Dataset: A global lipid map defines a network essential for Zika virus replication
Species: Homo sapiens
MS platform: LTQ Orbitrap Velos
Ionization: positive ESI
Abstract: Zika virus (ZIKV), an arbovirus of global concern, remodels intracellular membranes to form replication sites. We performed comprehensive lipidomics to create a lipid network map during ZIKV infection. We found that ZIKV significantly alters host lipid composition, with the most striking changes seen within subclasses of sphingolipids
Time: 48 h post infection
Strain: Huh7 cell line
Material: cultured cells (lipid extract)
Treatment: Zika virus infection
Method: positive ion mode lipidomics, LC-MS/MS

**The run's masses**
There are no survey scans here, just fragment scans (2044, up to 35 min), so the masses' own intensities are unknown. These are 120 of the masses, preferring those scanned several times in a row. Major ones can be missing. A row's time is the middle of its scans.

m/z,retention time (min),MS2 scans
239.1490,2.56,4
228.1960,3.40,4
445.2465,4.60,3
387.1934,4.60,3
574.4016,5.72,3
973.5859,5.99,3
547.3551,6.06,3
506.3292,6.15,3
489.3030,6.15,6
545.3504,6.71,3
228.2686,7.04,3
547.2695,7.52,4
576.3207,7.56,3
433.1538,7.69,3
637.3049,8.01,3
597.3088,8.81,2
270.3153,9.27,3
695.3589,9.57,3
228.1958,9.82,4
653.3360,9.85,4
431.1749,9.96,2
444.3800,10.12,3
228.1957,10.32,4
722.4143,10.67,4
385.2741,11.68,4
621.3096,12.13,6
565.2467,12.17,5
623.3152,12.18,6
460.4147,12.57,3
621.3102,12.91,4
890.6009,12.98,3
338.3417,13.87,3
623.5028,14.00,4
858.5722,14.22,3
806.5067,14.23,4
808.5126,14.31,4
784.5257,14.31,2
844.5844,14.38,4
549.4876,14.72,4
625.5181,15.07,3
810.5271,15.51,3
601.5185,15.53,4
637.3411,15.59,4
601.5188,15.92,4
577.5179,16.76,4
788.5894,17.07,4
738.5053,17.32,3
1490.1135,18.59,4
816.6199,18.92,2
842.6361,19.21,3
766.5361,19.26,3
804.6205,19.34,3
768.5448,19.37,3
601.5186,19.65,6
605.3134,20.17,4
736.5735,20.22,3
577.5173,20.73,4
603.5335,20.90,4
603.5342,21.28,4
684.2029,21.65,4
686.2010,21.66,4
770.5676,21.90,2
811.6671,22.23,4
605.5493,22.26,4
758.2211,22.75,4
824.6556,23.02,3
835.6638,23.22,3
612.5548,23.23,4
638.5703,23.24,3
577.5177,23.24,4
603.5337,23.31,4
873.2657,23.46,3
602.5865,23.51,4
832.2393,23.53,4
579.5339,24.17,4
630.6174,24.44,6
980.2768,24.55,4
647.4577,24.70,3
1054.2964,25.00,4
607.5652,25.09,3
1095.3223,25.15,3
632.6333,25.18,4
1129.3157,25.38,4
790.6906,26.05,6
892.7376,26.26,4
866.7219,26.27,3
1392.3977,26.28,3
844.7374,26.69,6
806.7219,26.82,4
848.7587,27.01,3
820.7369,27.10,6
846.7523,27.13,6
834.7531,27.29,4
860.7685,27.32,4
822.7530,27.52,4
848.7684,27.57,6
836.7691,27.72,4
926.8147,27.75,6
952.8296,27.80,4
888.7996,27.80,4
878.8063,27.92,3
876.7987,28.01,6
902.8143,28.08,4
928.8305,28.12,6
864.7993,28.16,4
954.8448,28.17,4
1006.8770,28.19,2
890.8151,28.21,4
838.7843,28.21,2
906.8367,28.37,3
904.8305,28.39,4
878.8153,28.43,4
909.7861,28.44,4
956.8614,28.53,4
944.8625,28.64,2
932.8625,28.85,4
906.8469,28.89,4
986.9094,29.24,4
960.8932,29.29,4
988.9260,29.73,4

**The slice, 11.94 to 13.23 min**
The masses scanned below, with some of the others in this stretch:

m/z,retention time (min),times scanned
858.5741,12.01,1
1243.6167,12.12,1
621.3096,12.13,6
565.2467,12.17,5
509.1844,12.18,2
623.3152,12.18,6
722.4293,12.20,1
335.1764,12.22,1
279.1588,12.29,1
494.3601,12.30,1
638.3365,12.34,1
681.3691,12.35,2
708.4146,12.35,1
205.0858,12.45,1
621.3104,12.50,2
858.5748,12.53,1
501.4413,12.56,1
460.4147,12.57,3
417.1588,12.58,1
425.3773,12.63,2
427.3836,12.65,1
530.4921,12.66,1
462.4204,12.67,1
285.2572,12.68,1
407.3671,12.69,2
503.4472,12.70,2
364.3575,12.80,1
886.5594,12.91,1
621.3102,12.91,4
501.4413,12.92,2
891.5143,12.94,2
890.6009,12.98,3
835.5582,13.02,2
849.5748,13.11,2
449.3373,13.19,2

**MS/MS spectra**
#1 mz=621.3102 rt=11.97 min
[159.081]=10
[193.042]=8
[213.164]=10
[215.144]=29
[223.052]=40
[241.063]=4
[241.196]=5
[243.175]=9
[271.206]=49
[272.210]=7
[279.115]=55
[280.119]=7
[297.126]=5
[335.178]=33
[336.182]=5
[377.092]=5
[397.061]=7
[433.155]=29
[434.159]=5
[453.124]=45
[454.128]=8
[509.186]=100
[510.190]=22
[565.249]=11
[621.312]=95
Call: C33H51O7P2+; most likely C33H50O7P2 as [M+H]+. No structure assigned. Class: Benzene and substituted derivatives.
Peak formulas, by exact mass:
- m/z 621.312 precursor
- m/z 565.249 C29H43O7P2+ (C4H8 lost)
- m/z 509.186 C25H35O7P2+ (C8H16 lost)
- m/z 453.124 C21H27O7P2+ (C12H24 lost)
- m/z 433.155 C19H31O7P2+ (C14H20 lost)
- m/z 397.061 C17H19O7P2+
- m/z 377.092 C15H23O7P2+
- m/z 297.126 C15H22O4P+
- m/z 279.115 C15H20O3P+
- m/z 271.206 C19H27O+
- m/z 243.175 C17H23O+
- m/z 241.196 C18H25+
- m/z 241.063 C11H14O4P+
- m/z 223.052 C11H12O3P+
- m/z 215.144 C15H19O+
- m/z 213.164 C16H21+
- m/z 159.081 C11H11O+

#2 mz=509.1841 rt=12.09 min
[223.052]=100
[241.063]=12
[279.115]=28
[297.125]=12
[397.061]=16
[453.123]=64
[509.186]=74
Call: Likely metal adduct ion.

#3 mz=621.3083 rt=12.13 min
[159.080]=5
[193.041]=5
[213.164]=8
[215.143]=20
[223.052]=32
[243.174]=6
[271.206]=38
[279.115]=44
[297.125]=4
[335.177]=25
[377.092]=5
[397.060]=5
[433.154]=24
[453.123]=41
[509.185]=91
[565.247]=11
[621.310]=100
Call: C33H51O7P2+; most likely C33H50O7P2 as [M+H]+. No structure assigned.
Peak formulas, by exact mass:
- m/z 621.310 precursor
- m/z 565.247 C29H43O7P2+ (C4H8 lost)
- m/z 509.185 C25H35O7P2+ (C8H16 lost)
- m/z 453.123 C21H27O7P2+ (C12H24 lost)
- m/z 433.154 C19H31O7P2+ (C14H20 lost)
- m/z 397.060 C17H19O7P2+
- m/z 377.092 C15H23O7P2+
- m/z 335.177 C19H28O3P+
- m/z 297.125 C15H22O4P+
- m/z 279.115 C15H20O3P+
- m/z 271.206 C19H27O+
- m/z 243.174 C17H23O+
- m/z 223.052 C11H12O3P+
- m/z 215.143 C15H19O+
- m/z 213.164 C16H21+
- m/z 159.080 C11H11O+

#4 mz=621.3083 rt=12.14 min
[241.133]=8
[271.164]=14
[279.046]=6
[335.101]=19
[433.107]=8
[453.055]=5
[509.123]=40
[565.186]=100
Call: Ion formula C33H51O7P2+; adduct and structure open. A better scan would help confirm this. Much of the strong signal is not assigned to this ion.

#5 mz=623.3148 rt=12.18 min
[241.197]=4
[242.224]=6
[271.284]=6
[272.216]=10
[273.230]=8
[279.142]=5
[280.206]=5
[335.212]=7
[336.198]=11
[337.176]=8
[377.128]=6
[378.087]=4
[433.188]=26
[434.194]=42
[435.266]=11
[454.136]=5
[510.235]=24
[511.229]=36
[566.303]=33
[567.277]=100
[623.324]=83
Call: Ion formula probably C33H51O7P2+. What was isolated is the M+2 isotope of that ion.

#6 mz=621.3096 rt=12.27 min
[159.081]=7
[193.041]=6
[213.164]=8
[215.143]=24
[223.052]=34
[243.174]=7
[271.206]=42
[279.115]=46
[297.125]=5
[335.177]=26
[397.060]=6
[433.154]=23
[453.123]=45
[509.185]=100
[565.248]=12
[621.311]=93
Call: C33H51O7P2+; most likely C33H50O7P2 as [M+H]+. No structure assigned. Class: Benzene and substituted derivatives.
Peak formulas, by exact mass:
- m/z 621.311 precursor
- m/z 565.248 C29H43O7P2+ (C4H8 lost)
- m/z 509.185 C25H35O7P2+ (C8H16 lost)
- m/z 453.123 C21H27O7P2+ (C12H24 lost)
- m/z 433.154 C19H31O7P2+ (C14H20 lost)
- m/z 397.060 C17H19O7P2+
- m/z 335.177 C19H28O3P+
- m/z 297.125 C15H22O4P+
- m/z 279.115 C15H20O3P+
- m/z 271.206 C19H27O+
- m/z 243.174 C17H23O+
- m/z 223.052 C11H12O3P+
- m/z 215.143 C15H19O+
- m/z 213.164 C16H21+
- m/z 159.081 C11H11O+

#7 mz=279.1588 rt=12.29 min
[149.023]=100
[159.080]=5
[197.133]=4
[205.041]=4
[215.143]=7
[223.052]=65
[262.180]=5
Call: Tentatively Dibutyl phthalate, CCCCOC(=O)c1ccccc1C(=O)OCCCC or a related isomer (C16H22O4, [M+H]+). Class: Benzene and substituted derivatives.
Peak formulas, by exact mass:
- m/z 215.143 C15H19O+ (CH2O2 + H2O lost)
- m/z 197.133 C15H17+
- m/z 159.080 C11H11O+ (C5H12O3 lost)
- m/z 149.023 C8H5O3+ (C8H18O lost)

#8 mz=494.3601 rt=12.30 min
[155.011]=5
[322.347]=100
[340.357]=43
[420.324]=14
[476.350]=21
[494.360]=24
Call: Lipid LPE O-20:1 (C25H52NO6P, [M+H]+); chains and positions are not fixed.
Peak formulas, by exact mass:
- m/z 494.360 precursor
- m/z 476.350 C25H51NO5P+ (H2O lost)
- m/z 420.324 C22H47NO4P+ (C3H6O2 lost)
- m/z 340.357 C22H46NO+ (C3H7O5P lost)
- m/z 322.347 C22H44N+ (C3H9O6P lost)
- m/z 155.011 C3H8O5P+

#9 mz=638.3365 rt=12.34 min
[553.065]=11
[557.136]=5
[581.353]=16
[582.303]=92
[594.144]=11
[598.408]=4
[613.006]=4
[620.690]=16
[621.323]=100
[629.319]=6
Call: Ion formula probably C33H54NO7P2+. This ion alone may not settle the call. Much of the strong signal is not assigned to this ion.

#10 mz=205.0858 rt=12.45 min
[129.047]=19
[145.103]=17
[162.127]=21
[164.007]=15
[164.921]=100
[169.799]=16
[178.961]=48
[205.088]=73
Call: Likely inorganic or metal-containing ion. A better scan would help confirm this.

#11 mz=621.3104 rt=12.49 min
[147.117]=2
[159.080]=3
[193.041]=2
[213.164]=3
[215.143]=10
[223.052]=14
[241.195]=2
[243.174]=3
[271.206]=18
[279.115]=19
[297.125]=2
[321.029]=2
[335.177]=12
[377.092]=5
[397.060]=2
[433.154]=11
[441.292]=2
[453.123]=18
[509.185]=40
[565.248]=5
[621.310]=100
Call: C33H51O7P2+; most likely C33H50O7P2 as [M+H]+. No structure assigned. Class: Benzene and substituted derivatives.
Peak formulas, by exact mass:
- m/z 621.310 precursor
- m/z 565.248 C29H43O7P2+ (C4H8 lost)
- m/z 509.185 C25H35O7P2+ (C8H16 lost)
- m/z 453.123 C21H27O7P2+ (C12H24 lost)
- m/z 433.154 C19H31O7P2+ (C14H20 lost)
- m/z 397.060 C17H19O7P2+
- m/z 377.092 C15H23O7P2+
- m/z 335.177 C19H28O3P+
- m/z 321.029 C11H15O7P2+
- m/z 297.125 C15H22O4P+
- m/z 279.115 C15H20O3P+
- m/z 271.206 C19H27O+
- m/z 243.174 C17H23O+
- m/z 241.195 C18H25+
- m/z 223.052 C11H12O3P+
- m/z 215.143 C15H19O+
- m/z 213.164 C16H21+
- m/z 159.080 C11H11O+
- m/z 147.117 C11H15+

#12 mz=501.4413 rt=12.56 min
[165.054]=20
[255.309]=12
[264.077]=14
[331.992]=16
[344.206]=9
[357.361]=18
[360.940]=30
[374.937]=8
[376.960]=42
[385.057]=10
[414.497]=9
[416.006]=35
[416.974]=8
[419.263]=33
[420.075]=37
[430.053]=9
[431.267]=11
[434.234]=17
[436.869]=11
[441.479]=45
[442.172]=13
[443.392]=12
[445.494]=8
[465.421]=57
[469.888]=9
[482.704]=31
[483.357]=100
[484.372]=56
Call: Ion formula C32H57N2O2+; adduct and structure open. This ion alone may not settle the call. Much of the strong signal is not assigned to this ion.

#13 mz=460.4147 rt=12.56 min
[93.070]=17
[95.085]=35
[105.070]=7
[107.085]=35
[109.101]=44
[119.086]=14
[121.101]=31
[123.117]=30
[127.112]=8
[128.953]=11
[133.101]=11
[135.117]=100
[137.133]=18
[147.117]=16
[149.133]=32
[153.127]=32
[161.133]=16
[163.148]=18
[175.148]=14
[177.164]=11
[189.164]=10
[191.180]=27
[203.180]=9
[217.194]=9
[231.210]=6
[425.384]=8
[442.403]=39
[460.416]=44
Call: Ion formula C30H54NO2+; adduct and structure open. Class: Prenol lipids.
Peak formulas, by exact mass:
- m/z 460.416 precursor
- m/z 442.403 C30H52NO+ (H2O lost)
- m/z 217.194 C16H25+
- m/z 203.180 C15H23+
- m/z 191.180 C14H23+
- m/z 189.164 C14H21+
- m/z 177.164 C13H21+
- m/z 175.148 C13H19+
- m/z 163.148 C12H19+
- m/z 161.133 C12H17+
- m/z 153.127 C10H17O+
- m/z 149.133 C11H17+
- m/z 147.117 C11H15+
- m/z 137.133 C10H17+
- m/z 135.117 C10H15+
- m/z 133.101 C10H13+
- m/z 127.112 C8H15O+
- m/z 123.117 C9H15+
- m/z 121.101 C9H13+
- m/z 119.086 C9H11+
- m/z 109.101 C8H13+
- m/z 107.085 C8H11+
- m/z 105.070 C8H9+
- m/z 95.085 C7H11+
- m/z 93.070 C7H9+

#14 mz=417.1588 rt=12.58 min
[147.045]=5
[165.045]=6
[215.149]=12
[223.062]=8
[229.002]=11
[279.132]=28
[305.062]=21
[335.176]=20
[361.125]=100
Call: Ion formula probably C19H31O6P2+. A better scan would help confirm this. Much of the strong signal is not assigned to this ion.

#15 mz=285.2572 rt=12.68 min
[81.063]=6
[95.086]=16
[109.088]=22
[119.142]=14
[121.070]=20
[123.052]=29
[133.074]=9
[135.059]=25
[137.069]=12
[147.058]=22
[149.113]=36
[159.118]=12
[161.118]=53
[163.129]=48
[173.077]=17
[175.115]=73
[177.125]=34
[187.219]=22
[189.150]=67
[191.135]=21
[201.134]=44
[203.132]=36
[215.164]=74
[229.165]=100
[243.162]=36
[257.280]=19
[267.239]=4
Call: Ion formula C21H33+; adduct and structure open. A better scan would help confirm this. Much of the strong signal is not assigned to this ion.

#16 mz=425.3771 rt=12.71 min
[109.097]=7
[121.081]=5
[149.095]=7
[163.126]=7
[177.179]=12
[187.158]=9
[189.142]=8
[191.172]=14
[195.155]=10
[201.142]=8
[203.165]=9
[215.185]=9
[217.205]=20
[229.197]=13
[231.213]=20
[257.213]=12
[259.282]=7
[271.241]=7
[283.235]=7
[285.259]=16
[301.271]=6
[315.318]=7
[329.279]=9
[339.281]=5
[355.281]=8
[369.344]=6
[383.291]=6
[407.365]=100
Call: C30H49O+; most likely C30H48O as [M+H]+. No structure assigned.
Peak formulas, by exact mass:
- m/z 407.365 C30H47+ (H2O lost)
- m/z 285.259 C21H33+ (C9H16O lost)
- m/z 271.241 C20H31+ (C10H18O lost)
- m/z 149.095 C10H13O+
Candidates for C30H48O [M+H]+, with the chance of each:
- Lanosta-7,9(11),24-trien-3-ol, CC(C)=CCCC(C)C1CCC2(C)C3=CCC4C(C)(CCC(O)C4(C)C)C3=CCC12C (0.34)
- CC1(C)CCC2(C)CCC3(C)C(=CC=C4C5(C)CCC(O)C(C)(C)C5CCC43C)C2C1 (0.18)
- not listed (0.48)

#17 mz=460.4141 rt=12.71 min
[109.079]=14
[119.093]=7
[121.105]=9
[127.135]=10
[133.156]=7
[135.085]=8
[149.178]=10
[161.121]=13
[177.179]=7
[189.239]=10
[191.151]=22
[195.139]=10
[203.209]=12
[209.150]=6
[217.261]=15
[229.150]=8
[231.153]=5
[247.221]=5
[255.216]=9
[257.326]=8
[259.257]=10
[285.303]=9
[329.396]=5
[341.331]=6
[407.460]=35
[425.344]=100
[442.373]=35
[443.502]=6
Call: Ion formula probably C30H54NO2+. Much of the strong signal is not assigned to this ion.

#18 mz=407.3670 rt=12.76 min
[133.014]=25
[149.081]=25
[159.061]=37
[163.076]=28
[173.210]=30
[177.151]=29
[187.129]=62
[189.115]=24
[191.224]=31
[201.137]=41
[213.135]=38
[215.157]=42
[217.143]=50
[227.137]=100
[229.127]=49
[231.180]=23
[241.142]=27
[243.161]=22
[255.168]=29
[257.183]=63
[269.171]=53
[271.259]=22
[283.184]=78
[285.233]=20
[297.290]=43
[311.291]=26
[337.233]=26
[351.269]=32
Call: Ion formula probably C30H47+. This ion alone may not settle the call. Much of the strong signal is not assigned to this ion.

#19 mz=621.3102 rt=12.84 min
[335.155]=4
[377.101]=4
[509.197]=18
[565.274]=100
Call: Ion formula probably C33H51O7P2+. A better scan would help confirm this. Much of the strong signal is not assigned to this ion.

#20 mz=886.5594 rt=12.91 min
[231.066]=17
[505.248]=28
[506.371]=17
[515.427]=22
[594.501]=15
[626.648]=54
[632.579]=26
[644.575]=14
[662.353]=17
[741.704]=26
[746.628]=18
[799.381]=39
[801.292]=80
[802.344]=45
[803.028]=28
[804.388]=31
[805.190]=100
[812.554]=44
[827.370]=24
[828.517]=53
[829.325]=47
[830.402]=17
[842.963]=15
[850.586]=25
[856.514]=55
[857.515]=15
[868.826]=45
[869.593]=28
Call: Ion formula probably C50H81NO10P+. This ion alone may not settle the call. Much of the strong signal is not assigned to this ion.

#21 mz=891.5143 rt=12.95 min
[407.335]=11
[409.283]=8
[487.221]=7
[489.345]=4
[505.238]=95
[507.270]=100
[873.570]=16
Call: Ion formula probably C50H77NaO10P+. A better scan would help confirm this.

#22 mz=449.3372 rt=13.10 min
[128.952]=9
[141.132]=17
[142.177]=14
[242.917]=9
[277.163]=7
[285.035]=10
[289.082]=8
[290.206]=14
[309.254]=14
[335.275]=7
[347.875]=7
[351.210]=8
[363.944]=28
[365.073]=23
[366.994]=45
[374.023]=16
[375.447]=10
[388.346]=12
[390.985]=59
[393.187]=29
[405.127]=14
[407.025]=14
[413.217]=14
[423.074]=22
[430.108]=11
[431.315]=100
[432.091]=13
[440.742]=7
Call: Ion formula probably C26H45N2O4+. A better scan would help confirm this. Much of the strong signal is not assigned to this ion.

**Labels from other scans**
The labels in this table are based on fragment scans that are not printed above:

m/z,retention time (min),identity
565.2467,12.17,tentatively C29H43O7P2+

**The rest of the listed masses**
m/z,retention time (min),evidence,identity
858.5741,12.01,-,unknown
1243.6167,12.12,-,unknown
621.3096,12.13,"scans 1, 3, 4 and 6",probably C33H50O7P2 [M+H]+
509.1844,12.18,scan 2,probably a metal adduct ion
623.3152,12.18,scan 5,perhaps an isotope peak of C33H51O7P2+
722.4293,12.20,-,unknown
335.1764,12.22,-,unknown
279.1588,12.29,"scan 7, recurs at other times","tentatively Dibutyl phthalate or an isomer, C16H22O4 [M+H]+, usually a lab contaminant (perhaps background, or a peak's tail)"
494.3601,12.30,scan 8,"LPE O-20:1, C25H52NO6P [M+H]+"
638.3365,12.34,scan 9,tentatively C33H54NO7P2+ (the spectrum may be mixed)
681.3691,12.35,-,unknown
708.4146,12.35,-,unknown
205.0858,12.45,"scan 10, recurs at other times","probably an inorganic or metal-containing ion (perhaps background, or a peak's tail)"
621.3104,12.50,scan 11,probably C33H50O7P2 [M+H]+
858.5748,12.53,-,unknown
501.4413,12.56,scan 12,probably C32H57N2O2+ (the spectrum may be mixed)
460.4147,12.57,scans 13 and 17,C30H54NO2+
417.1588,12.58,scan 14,tentatively C19H31O6P2+ (the spectrum may be mixed)
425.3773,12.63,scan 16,probably C30H48O [M+H]+
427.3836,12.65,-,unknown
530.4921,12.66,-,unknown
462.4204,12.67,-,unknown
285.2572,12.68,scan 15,probably C21H33+ (the spectrum may be mixed)
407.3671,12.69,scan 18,tentatively C30H47+ (the spectrum may be mixed)
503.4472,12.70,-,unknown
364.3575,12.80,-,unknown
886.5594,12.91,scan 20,tentatively C50H81NO10P+ (the spectrum may be mixed)
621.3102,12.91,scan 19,tentatively C33H51O7P2+ (the spectrum may be mixed)
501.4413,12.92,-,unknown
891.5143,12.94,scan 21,tentatively C50H77NaO10P+
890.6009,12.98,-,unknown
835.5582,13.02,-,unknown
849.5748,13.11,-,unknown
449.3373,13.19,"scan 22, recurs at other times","tentatively C26H45N2O4+ (the spectrum may be mixed) (perhaps background, or a peak's tail)"